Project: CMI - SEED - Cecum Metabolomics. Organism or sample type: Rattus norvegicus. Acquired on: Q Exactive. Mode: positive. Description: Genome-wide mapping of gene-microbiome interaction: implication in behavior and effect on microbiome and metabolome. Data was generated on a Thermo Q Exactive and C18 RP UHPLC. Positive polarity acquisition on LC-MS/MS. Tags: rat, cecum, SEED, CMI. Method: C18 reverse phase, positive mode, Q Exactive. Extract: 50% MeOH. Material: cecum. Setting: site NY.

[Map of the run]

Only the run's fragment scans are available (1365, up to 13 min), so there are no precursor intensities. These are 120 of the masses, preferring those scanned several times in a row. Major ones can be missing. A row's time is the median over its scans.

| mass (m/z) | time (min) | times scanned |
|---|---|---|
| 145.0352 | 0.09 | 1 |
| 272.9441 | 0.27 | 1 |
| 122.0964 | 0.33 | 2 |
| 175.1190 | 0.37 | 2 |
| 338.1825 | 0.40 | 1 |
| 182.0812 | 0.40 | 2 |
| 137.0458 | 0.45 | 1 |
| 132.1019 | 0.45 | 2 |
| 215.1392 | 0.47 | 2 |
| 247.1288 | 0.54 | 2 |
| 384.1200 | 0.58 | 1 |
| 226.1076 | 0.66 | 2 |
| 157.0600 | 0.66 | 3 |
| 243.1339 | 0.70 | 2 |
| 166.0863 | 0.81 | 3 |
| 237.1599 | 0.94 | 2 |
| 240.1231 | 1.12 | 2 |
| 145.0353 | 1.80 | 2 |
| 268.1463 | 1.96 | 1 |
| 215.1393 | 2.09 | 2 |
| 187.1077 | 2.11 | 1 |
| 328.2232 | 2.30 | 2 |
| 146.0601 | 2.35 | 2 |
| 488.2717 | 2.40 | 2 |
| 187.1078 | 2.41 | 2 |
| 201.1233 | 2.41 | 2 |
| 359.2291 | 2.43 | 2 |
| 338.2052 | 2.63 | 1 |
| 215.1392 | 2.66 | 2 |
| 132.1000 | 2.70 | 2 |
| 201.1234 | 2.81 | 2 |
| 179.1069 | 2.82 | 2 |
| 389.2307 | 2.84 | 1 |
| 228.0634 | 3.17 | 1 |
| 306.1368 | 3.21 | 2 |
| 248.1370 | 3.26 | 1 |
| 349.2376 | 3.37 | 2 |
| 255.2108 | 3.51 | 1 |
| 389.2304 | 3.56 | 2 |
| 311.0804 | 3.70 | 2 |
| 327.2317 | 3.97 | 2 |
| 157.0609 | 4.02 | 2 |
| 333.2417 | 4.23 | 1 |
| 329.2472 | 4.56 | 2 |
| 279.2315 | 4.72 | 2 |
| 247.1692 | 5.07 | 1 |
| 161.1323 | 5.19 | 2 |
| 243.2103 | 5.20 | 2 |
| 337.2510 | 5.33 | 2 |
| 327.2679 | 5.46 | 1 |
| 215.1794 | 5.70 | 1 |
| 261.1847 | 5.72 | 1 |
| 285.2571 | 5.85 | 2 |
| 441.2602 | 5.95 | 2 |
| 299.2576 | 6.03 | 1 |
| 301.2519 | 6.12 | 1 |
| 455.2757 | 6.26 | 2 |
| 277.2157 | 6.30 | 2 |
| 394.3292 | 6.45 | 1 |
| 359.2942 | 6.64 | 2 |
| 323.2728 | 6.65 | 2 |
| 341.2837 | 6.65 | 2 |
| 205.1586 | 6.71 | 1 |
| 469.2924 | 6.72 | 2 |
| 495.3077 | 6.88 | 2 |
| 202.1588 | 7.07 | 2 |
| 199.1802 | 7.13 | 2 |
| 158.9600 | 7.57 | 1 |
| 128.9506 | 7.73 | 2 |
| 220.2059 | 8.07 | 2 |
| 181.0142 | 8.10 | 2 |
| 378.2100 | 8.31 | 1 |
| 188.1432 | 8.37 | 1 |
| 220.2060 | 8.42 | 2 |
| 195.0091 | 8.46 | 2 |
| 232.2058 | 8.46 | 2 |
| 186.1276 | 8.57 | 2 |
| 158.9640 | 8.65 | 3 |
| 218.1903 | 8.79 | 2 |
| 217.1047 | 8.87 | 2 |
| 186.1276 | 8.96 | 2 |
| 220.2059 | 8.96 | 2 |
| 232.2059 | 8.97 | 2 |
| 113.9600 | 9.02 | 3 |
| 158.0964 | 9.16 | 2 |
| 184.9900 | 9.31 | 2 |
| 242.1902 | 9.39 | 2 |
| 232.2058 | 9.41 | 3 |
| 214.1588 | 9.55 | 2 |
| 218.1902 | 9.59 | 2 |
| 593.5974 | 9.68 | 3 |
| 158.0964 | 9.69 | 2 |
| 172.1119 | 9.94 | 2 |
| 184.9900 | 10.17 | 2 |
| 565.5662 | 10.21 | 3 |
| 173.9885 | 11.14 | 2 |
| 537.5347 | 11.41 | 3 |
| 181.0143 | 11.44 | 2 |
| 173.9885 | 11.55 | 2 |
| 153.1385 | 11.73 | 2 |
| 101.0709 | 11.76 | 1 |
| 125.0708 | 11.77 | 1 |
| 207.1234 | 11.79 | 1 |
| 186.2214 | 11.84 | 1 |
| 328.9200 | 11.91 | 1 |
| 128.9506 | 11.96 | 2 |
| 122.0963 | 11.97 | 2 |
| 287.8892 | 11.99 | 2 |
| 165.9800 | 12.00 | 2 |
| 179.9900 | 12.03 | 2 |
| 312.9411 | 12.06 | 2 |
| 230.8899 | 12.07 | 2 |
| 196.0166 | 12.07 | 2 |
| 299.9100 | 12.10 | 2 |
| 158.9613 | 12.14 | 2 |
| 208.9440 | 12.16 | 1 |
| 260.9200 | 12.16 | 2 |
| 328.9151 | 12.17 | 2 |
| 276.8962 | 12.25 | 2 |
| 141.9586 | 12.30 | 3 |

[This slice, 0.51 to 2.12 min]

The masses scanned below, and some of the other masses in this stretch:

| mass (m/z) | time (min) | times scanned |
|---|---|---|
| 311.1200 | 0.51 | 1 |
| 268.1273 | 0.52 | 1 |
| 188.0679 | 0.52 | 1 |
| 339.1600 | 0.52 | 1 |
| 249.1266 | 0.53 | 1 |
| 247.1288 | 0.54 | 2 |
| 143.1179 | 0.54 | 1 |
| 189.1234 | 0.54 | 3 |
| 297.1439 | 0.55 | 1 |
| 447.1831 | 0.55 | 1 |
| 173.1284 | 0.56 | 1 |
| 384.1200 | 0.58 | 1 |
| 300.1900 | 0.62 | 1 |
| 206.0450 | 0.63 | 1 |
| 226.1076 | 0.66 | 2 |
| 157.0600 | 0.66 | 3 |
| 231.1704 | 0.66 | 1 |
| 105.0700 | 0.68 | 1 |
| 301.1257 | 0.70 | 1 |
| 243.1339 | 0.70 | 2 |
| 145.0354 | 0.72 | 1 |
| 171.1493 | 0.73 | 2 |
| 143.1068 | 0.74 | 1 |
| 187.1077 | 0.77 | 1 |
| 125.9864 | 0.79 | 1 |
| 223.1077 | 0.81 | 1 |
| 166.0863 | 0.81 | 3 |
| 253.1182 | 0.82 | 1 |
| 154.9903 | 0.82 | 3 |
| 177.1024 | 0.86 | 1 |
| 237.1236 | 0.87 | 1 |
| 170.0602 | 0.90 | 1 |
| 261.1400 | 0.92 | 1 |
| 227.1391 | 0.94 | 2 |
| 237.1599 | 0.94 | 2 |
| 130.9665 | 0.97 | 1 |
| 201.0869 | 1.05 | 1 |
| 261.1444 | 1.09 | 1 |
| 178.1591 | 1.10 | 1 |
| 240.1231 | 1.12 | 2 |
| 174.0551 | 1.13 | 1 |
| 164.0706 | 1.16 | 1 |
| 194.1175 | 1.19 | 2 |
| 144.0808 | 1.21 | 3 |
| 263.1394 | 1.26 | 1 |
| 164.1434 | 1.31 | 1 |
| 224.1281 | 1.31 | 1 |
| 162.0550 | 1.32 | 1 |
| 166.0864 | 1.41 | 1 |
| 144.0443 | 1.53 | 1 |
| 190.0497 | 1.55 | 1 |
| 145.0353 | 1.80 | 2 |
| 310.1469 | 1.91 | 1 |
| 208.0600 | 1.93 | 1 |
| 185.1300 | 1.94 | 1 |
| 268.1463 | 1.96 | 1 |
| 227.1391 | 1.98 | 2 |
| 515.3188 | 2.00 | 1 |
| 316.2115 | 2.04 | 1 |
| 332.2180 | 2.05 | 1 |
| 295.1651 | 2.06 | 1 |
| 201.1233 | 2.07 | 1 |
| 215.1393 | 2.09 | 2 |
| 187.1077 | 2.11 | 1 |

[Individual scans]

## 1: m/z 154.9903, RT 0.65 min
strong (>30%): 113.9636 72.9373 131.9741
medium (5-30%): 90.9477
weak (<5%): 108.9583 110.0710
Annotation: Likely inorganic or metal-containing ion.

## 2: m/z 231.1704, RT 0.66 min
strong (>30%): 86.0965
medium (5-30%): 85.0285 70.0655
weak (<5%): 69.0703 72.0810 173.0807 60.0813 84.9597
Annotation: C11H23N2O3+; most likely C11H22N2O3 as [M+H]+. No structure assigned. Class: Carboxylic acids and derivatives.
Chance of each structure for C11H22N2O3 [M+H]+:
  H-Ile-Val-OH, CCC(C)C(N)C(=O)NC(C(=O)O)C(C)C 0.11
  Leucylvaline, CC(C)CC(N)C(=O)NC(C(=O)O)C(C)C 0.05
  something else 0.84
Assigned peaks:
  69.0703 = C5H9+ (C6H14N2O3 lost)
  70.0655 = C4H8N+ (C7H15NO3 lost)
  85.0285 = C4H5O2+ (C7H18N2O lost)
  86.0965 = C5H12N+ (C6H11NO3 lost)

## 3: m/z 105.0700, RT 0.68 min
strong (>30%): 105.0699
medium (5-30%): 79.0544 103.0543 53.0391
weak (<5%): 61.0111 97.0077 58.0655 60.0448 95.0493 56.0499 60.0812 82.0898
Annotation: Composition C8H9+; not identified further.
Chance of each structure for C8H10O [M+H-H2O]+:
  1-Phenylethanol, CC(O)c1ccccc1 0.25
  2-Phenylethanol, OCCc1ccccc1 0.09
  something else 0.66
Assigned peaks:
  53.0391 = C4H5+ (C4H4 lost)
  79.0544 = C6H7+ (C2H2 lost)
  105.0699 = C8H9+ (precursor)

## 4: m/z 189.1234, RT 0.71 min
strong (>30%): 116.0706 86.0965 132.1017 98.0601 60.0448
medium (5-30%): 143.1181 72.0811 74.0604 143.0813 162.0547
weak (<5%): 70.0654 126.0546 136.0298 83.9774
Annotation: C8H17N2O3+; most likely C8H16N2O3 as [M+H]+. No structure assigned. Class: Carboxylic acids and derivatives.
Assigned peaks:
  60.0448 = C2H6NO+ (C6H11NO2 lost)
  70.0654 = C4H8N+ (C4H9NO3 lost)
  72.0811 = C4H10N+ (C4H7NO3 lost)
  74.0604 = C3H8NO+ (C5H9NO2 lost)
  86.0965 = C5H12N+ (C3H5NO3 lost)
  98.0601 = C5H8NO+ (C3H9NO2 lost)
  116.0706 = C5H10NO2+ (C3H7NO lost)
  126.0546 = C6H8NO2+
  132.1017 = C6H14NO2+ (C2H3NO lost)
  143.0813 = C6H11N2O2+ (C2H6O lost)
  143.1181 = C7H15N2O+ (CH2O2 lost)

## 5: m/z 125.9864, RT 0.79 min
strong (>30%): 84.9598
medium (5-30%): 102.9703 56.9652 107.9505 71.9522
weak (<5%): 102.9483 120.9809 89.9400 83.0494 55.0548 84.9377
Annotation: Likely inorganic or metal-containing ion.

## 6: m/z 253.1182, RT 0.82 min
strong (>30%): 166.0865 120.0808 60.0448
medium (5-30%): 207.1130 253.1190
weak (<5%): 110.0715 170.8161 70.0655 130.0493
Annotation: [M+H]+ of C12H16N2O4. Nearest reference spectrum Ser-phe, NC(CO)C(=O)NC(Cc1ccccc1)C(=O)O; the fit is partial, so an isomer is as likely. (Carboxylic acids and derivatives).
Assigned peaks:
  60.0448 = C2H6NO+ (C10H11NO3 lost)
  70.0655 = C4H8N+ (C8H9NO4 lost)
  120.0808 = C8H10N+ (C4H7NO4 lost)
  166.0865 = C9H12NO2+ (C3H5NO2 lost)
  207.1130 = C11H15N2O2+ (CH2O2 lost)
  253.1190 = C12H17N2O4+ (precursor)

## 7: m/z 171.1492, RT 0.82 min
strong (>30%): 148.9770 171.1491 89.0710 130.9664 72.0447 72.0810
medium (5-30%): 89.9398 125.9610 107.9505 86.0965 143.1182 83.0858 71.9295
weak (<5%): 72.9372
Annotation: Tentative composition C9H19N2O+.

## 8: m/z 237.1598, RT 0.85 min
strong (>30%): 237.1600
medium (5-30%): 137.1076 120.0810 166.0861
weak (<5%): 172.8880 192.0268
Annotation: C13H21N2O2+; most likely C13H20N2O2 as [M+H]+. No structure assigned.
Assigned peaks:
  120.0810 = C8H10N+ (C5H11NO2 lost)
  137.1076 = C8H13N2+ (C5H8O2 lost)
  166.0861 = C9H12NO2+ (C4H9N lost)
  237.1600 = C13H21N2O2+ (precursor)

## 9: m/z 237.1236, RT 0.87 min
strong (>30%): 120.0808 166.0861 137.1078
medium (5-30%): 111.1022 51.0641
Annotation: [M+H]+ of C12H16N2O3; a weak lead is Ala-phe, CC(N)C(=O)NC(Cc1ccccc1)C(=O)O or something close to it. Class: Carboxylic acids and derivatives.
Assigned peaks:
  120.0808 = C8H10N+ (C4H7NO3 lost)
  137.1078 = C8H13N2+ (C4H4O3 lost)
  166.0861 = C9H12NO2+ (C3H5NO lost)

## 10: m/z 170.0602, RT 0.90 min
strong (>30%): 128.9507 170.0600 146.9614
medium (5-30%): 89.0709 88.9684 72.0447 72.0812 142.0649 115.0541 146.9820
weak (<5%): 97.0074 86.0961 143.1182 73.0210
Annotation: Composition C11H8NO+; not identified further. Some main peaks are unassigned, so the spectrum may be mixed.

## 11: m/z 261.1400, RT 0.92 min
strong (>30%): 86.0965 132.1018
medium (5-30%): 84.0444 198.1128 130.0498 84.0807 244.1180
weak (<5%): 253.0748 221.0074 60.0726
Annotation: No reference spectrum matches. No confident formula. Small ions: 132.1018 C6H14NO2+, 86.0965 C5H12N+, 84.0807 C5H10N+, 84.0444 C4H6NO+. Commonly read as 86.0965 (leucine or isoleucine immonium), 84.0444 (glutamate or glutamine fragment), though other structures fit.

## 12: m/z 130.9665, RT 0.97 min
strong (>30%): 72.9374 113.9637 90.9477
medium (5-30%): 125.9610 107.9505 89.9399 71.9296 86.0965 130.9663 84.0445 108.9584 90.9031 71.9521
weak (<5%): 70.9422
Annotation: Likely inorganic or metal-containing ion.

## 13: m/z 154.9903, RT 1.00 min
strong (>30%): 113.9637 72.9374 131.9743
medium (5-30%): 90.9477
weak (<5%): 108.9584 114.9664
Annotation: Likely inorganic or metal-containing ion.

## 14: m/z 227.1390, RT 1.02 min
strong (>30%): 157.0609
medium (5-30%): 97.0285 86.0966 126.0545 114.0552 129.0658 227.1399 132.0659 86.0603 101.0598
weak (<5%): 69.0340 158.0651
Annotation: [M+H]+ of C11H18N2O3; best candidate, uncertain: pentobarbital, CCCC(C)C1(CC)C(=O)NC(=O)NC1=O.
Chance of each structure for C11H18N2O3 [M+H]+:
  pentobarbital, CCCC(C)C1(CC)C(=O)NC(=O)NC1=O 0.62
  Amobarbital, CCC1(CCC(C)C)C(=O)N=C(O)NC1=O 0.14
  5-ethyl-5-pentan-3-yl-1,3-diazinane-2,4,6-trione, CCC(CC)C1(CC)C(=O)NC(=O)NC1=O 0.08
  something else 0.16
Assigned peaks:
  86.0603 = C4H8NO+ (C7H11NO2 lost)
  86.0966 = C5H12N+ (C6H7NO3 lost)
  97.0285 = C5H5O2+ (C6H14N2O lost)
  101.0598 = C5H9O2+ (C6H10N2O lost)
  114.0552 = C5H8NO2+ (C6H11NO lost)
  126.0545 = C6H8NO2+ (C5H11NO lost)
  129.0658 = C5H9N2O2+ (C6H10O lost)
  132.0659 = C5H10NO3+ (C6H9N lost)
  157.0609 = C6H9N2O3+ (C5H10 lost)
  227.1399 = C11H19N2O3+ (precursor)

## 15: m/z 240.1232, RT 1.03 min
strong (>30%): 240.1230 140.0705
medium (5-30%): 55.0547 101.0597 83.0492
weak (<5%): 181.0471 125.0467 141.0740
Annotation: Composition C12H18NO4+; not identified further.
Chance of each structure for C12H17NO4 [M+H]+:
  CCc1c(O)c(=O)ccn1CCCCC(=O)O (in silico) 0.17
  something else 0.83
Assigned peaks:
  55.0547 = C4H7+ (C8H11NO4 lost)
  83.0492 = C5H7O+ (C7H11NO3 lost)
  101.0597 = C5H9O2+ (C7H9NO2 lost)
  140.0705 = C7H10NO2+ (C5H8O2 lost)
  240.1230 = C12H18NO4+ (precursor)

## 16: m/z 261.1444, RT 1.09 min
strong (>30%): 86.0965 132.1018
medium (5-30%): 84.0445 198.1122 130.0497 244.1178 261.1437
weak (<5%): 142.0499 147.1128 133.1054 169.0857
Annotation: Putatively gamma-Glutamylleucine (C11H20N2O5, [M+H]+): CC(C)CC(N=C(O)CCC(N)C(=O)O)C(=O)O No standard was run, so an isomer is possible. (Organic acids and derivatives > Carboxylic acids and derivatives).
Assigned peaks:
  84.0445 = C4H6NO+ (C7H15NO4 lost)
  86.0965 = C5H12N+ (C6H9NO5 lost)
  130.0497 = C5H8NO3+ (C6H13NO2 lost)
  132.1018 = C6H14NO2+ (C5H7NO3 lost)
  142.0499 = C6H8NO3+ (C5H13NO2 lost)
  169.0857 = C9H13O3+ (C2H8N2O2 lost)
  198.1122 = C10H16NO3+ (CH5NO2 lost)
  244.1178 = C11H18NO5+ (NH3 lost)
  261.1437 = C11H21N2O5+ (precursor)

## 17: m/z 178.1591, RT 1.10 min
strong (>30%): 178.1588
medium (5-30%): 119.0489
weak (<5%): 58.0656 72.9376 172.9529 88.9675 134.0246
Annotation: Tentative composition C12H20N+.

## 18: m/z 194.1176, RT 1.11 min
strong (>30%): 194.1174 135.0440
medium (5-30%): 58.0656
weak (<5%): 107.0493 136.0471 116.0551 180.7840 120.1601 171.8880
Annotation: [M]+ of C11H16NO2; best candidate, uncertain: (4-carboxyphenyl)methyl-trimethylazanium, C[N+](C)(C)Cc1ccc(C(=O)O)cc1.
Chance of each structure for C11H16NO2 [M]+:
  (4-carboxyphenyl)methyl-trimethylazanium, C[N+](C)(C)Cc1ccc(C(=O)O)cc1 0.58
  (3-carboxyphenyl)methyl-trimethylazanium, C[N+](C)(C)Cc1cccc(C(=O)O)c1 0.06
  something else 0.36
Assigned peaks:
  58.0656 = C3H8N+ (C8H8O2 lost)
  135.0440 = C8H7O2+ (C3H9N lost)
  194.1174 = C11H16NO2+ (precursor)

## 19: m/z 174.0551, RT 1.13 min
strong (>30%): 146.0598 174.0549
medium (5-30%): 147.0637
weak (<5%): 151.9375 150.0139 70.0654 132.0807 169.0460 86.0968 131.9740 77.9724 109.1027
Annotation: Composition C10H8NO2+; not identified further.
Chance of each structure:
  N-Phenylmaleimide, O=C1C=CC(=O)N1c1ccccc1 as [M+H]+ 0.09
  (2-oxo-2,3-dihydro-1H-indol-3-yl)acetic acid, O=C(O)CC1C(O)=Nc2ccccc21 as [M+H-H2O]+ 0.06
  something else 0.85
Assigned peaks:
  146.0598 = C9H8NO+ (CO lost)
  174.0549 = C10H8NO2+ (precursor)

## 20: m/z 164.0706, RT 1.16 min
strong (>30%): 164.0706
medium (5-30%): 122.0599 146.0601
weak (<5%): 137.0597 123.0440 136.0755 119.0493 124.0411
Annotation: Composition C9H10NO2+; not identified further.
Assigned peaks:
  119.0493 = C8H7O+ (CH3NO lost)
  122.0599 = C7H8NO+ (C2H2O lost)
  123.0440 = C7H7O2+ (C2H3N lost)
  136.0755 = C8H10NO+ (CO lost)
  137.0597 = C8H9O2+ (HCN lost)
  146.0601 = C9H8NO+ (H2O lost)
  164.0706 = C9H10NO2+ (precursor)

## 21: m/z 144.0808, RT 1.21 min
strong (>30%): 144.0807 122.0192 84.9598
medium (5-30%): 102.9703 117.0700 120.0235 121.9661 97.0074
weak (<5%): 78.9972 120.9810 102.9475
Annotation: Tentative composition C10H10N+. This spectrum alone may not be enough to confirm it. Some main peaks are unassigned, so the spectrum may be mixed.

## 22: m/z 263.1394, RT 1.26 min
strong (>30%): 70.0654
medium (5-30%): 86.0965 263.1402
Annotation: C14H19N2O3+; most likely C14H18N2O3 as [M+H]+. No structure assigned.
Chance of each structure for C14H18N2O3 [M+H]+:
  Prolylyphenylalanine, O=C(O)C(Cc1ccccc1)NC(=O)C1CCCN1 0.12
  something else 0.88
Assigned peaks:
  70.0654 = C4H8N+ (C10H11NO3 lost)
  86.0965 = C5H12N+ (C9H7NO3 lost)
  263.1402 = C14H19N2O3+ (precursor)

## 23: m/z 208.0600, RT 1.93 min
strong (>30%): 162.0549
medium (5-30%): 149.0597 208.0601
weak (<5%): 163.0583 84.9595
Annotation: C10H10NO4+; most likely C10H9NO4 as [M+H]+. No structure assigned.
Assigned peaks:
  149.0597 = C9H9O2+ (CHNO2 lost)
  162.0549 = C9H8NO2+ (CH2O2 lost)
  208.0601 = C10H10NO4+ (precursor)

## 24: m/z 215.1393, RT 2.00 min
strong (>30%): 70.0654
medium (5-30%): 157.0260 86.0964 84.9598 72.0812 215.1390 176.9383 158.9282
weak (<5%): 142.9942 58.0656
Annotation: C10H19N2O3+; most likely C10H18N2O3 as [M+H]+. No structure assigned. Class: Carboxylic acids and derivatives.
Chance of each structure for C10H18N2O3 [M+H]+:
  H-Pro-Val-OH, CC(C)C(NC(=O)C1CCCN1)C(=O)O 0.31
  something else 0.69
Assigned peaks:
  58.0656 = C3H8N+ (C7H11NO3 lost)
  70.0654 = C4H8N+ (C6H11NO3 lost)
  72.0812 = C4H10N+ (C6H9NO3 lost)
  86.0964 = C5H12N+ (C5H7NO3 lost)
  215.1390 = C10H19N2O3+ (precursor)

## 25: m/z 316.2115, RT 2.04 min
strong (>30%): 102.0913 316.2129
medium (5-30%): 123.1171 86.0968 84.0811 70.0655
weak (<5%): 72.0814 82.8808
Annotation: C16H30NO5+; most likely C16H29NO5 as [M+H]+. No structure assigned. Class: Fatty Acyls.
Chance of each structure for C16H29NO5 [M+H]+:
  COC(=O)CCC(=O)OCCN1C(C)(C)CC(O)CC1(C)C 0.10
  CC1(C)CC(OC(=O)CCCC(=O)O)CC(C)(C)N1CCO (in silico) 0.04
  COC(=O)CCC(=O)OC1CC(C)(C)N(CCO)C(C)(C)C1 (in silico) 0.04
  something else 0.82
Assigned peaks:
  70.0655 = C4H8N+
  72.0814 = C4H10N+
  84.0811 = C5H10N+
  86.0968 = C5H12N+
  102.0913 = C5H12NO+
  123.1171 = C9H15+ (C7H15NO5 lost)
  316.2129 = C16H30NO5+ (precursor)

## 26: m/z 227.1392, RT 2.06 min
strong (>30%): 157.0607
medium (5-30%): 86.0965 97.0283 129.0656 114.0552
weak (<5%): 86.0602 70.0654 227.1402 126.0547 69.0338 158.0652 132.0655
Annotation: [M+H]+ of C11H18N2O3, probably pentobarbital, CCCC(C)C1(CC)C(=O)NC(=O)NC1=O.
Chance of each structure for C11H18N2O3 [M+H]+:
  pentobarbital, CCCC(C)C1(CC)C(=O)NC(=O)NC1=O 0.75
  5-ethyl-5-pentan-3-yl-1,3-diazinane-2,4,6-trione, CCC(CC)C1(CC)C(=O)NC(=O)NC1=O 0.05
  something else 0.20
Assigned peaks:
  86.0602 = C4H8NO+ (C7H11NO2 lost)
  86.0965 = C5H12N+ (C6H7NO3 lost)
  97.0283 = C5H5O2+ (C6H14N2O lost)
  114.0552 = C5H8NO2+ (C6H11NO lost)
  129.0656 = C5H9N2O2+ (C6H10O lost)
  157.0607 = C6H9N2O3+ (*C1(CC)C(=O)NC(=O)NC1=O)
  227.1402 = C11H19N2O3+ (precursor)

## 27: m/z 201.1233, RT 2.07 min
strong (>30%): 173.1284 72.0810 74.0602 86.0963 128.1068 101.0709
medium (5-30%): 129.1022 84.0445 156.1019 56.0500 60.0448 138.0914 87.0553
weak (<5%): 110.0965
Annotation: Composition C9H17N2O3+; not identified further. Class: Carboxylic acids and derivatives.
Assigned peaks:
  56.0500 = C3H6N+ (C6H11NO3 lost)
  60.0448 = C2H6NO+ (C7H11NO2 lost)
  72.0810 = C4H10N+ (C5H7NO3 lost)
  74.0602 = C3H8NO+ (C6H9NO2 lost)
  84.0445 = C4H6NO+ (C5H11NO2 lost)
  86.0963 = C5H12N+ (C4H5NO3 lost)
  87.0553 = C3H7N2O+ (C6H10O2 lost)
  101.0709 = C4H9N2O+ (C5H8O2 lost)
  110.0965 = C7H12N+ (C2H5NO3 lost)
  128.1068 = C7H14NO+ (C2H3NO2 lost)
  129.1022 = C6H13N2O+ (C3H4O2 lost)
  138.0914 = C8H12NO+ (CH5NO2 lost)
  156.1019 = C8H14NO2+ (CH3NO lost)
  173.1284 = C8H17N2O2+ (CO lost)

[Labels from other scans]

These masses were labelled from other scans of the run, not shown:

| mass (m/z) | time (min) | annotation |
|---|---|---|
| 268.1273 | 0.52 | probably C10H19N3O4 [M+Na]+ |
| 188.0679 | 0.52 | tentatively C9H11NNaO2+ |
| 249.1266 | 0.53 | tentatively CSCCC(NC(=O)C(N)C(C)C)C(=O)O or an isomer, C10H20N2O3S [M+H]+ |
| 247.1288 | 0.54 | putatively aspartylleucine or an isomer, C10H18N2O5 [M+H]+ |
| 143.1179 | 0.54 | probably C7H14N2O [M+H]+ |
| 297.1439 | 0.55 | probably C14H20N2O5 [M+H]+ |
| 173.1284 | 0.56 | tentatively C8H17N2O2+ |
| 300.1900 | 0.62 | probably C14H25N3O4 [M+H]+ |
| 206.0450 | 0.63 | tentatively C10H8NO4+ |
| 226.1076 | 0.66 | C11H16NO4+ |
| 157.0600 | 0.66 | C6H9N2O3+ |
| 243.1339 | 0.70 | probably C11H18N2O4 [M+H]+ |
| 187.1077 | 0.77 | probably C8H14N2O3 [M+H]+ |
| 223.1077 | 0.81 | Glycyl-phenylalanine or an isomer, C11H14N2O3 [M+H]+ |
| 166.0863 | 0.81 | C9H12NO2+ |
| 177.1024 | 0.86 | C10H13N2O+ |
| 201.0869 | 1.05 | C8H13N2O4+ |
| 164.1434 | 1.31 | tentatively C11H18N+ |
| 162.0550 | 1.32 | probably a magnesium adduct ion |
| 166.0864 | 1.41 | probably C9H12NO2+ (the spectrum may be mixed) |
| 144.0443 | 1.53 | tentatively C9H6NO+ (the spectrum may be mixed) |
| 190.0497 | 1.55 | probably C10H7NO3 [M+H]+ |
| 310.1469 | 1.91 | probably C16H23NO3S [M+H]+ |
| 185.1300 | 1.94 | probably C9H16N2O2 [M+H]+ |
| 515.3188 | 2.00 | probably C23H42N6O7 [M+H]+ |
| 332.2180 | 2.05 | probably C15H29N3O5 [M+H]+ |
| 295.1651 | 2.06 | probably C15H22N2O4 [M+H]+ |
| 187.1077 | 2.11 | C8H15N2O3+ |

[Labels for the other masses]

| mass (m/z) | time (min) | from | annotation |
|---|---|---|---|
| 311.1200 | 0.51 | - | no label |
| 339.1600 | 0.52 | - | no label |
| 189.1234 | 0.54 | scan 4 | probably C8H16N2O3 [M+H]+ |
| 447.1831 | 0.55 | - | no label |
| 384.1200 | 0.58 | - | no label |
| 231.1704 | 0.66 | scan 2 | probably C11H22N2O3 [M+H]+ |
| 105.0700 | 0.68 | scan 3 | C8H9+ |
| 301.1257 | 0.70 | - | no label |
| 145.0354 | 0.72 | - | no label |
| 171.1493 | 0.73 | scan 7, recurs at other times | tentatively C9H19N2O+ (perhaps background, or a peak's tail) |
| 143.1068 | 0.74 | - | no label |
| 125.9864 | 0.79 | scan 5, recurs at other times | probably an inorganic or metal-containing ion (perhaps background, or a peak's tail) |
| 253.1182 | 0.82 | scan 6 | tentatively Ser-phe or an isomer, C12H16N2O4 [M+H]+ |
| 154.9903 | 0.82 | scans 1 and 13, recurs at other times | probably an inorganic or metal-containing ion (perhaps background, or a peak's tail) |
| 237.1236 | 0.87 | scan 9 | tentatively Ala-phe or an isomer, C12H16N2O3 [M+H]+ |
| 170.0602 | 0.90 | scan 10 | probably C11H8NO+ (the spectrum may be mixed) |
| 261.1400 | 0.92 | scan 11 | no label |
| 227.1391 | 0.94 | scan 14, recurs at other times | tentatively pentobarbital, C11H18N2O3 [M+H]+ (perhaps background, or a peak's tail) |
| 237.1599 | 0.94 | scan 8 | probably C13H20N2O2 [M+H]+ |
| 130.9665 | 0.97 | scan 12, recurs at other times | probably an inorganic or metal-containing ion (perhaps background, or a peak's tail) |
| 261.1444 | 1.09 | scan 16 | putatively gamma-Glutamylleucine or an isomer, C11H20N2O5 [M+H]+ |
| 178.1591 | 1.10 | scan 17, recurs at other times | tentatively C12H20N+ (perhaps background, or a peak's tail) |
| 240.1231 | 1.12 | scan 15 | C12H18NO4+ |
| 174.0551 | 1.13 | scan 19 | C10H8NO2+ |
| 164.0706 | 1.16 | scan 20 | C9H10NO2+ |
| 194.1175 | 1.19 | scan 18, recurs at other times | tentatively (4-carboxyphenyl)methyl-trimethylazanium, C11H16NO2 [M]+, usually a lab contaminant (perhaps background, or a peak's tail) |
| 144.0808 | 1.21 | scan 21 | tentatively C10H10N+ (the spectrum may be mixed) |
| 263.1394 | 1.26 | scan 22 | probably C14H18N2O3 [M+H]+ |
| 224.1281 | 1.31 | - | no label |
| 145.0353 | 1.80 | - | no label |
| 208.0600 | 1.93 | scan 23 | probably C10H9NO4 [M+H]+ |
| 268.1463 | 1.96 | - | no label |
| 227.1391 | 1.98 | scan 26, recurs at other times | likely pentobarbital, C11H18N2O3 [M+H]+ (perhaps background, or a peak's tail) |
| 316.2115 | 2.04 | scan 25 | probably C16H29NO5 [M+H]+ |
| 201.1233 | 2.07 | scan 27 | C9H17N2O3+ |
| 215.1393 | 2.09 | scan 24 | probably C10H18N2O3 [M+H]+ |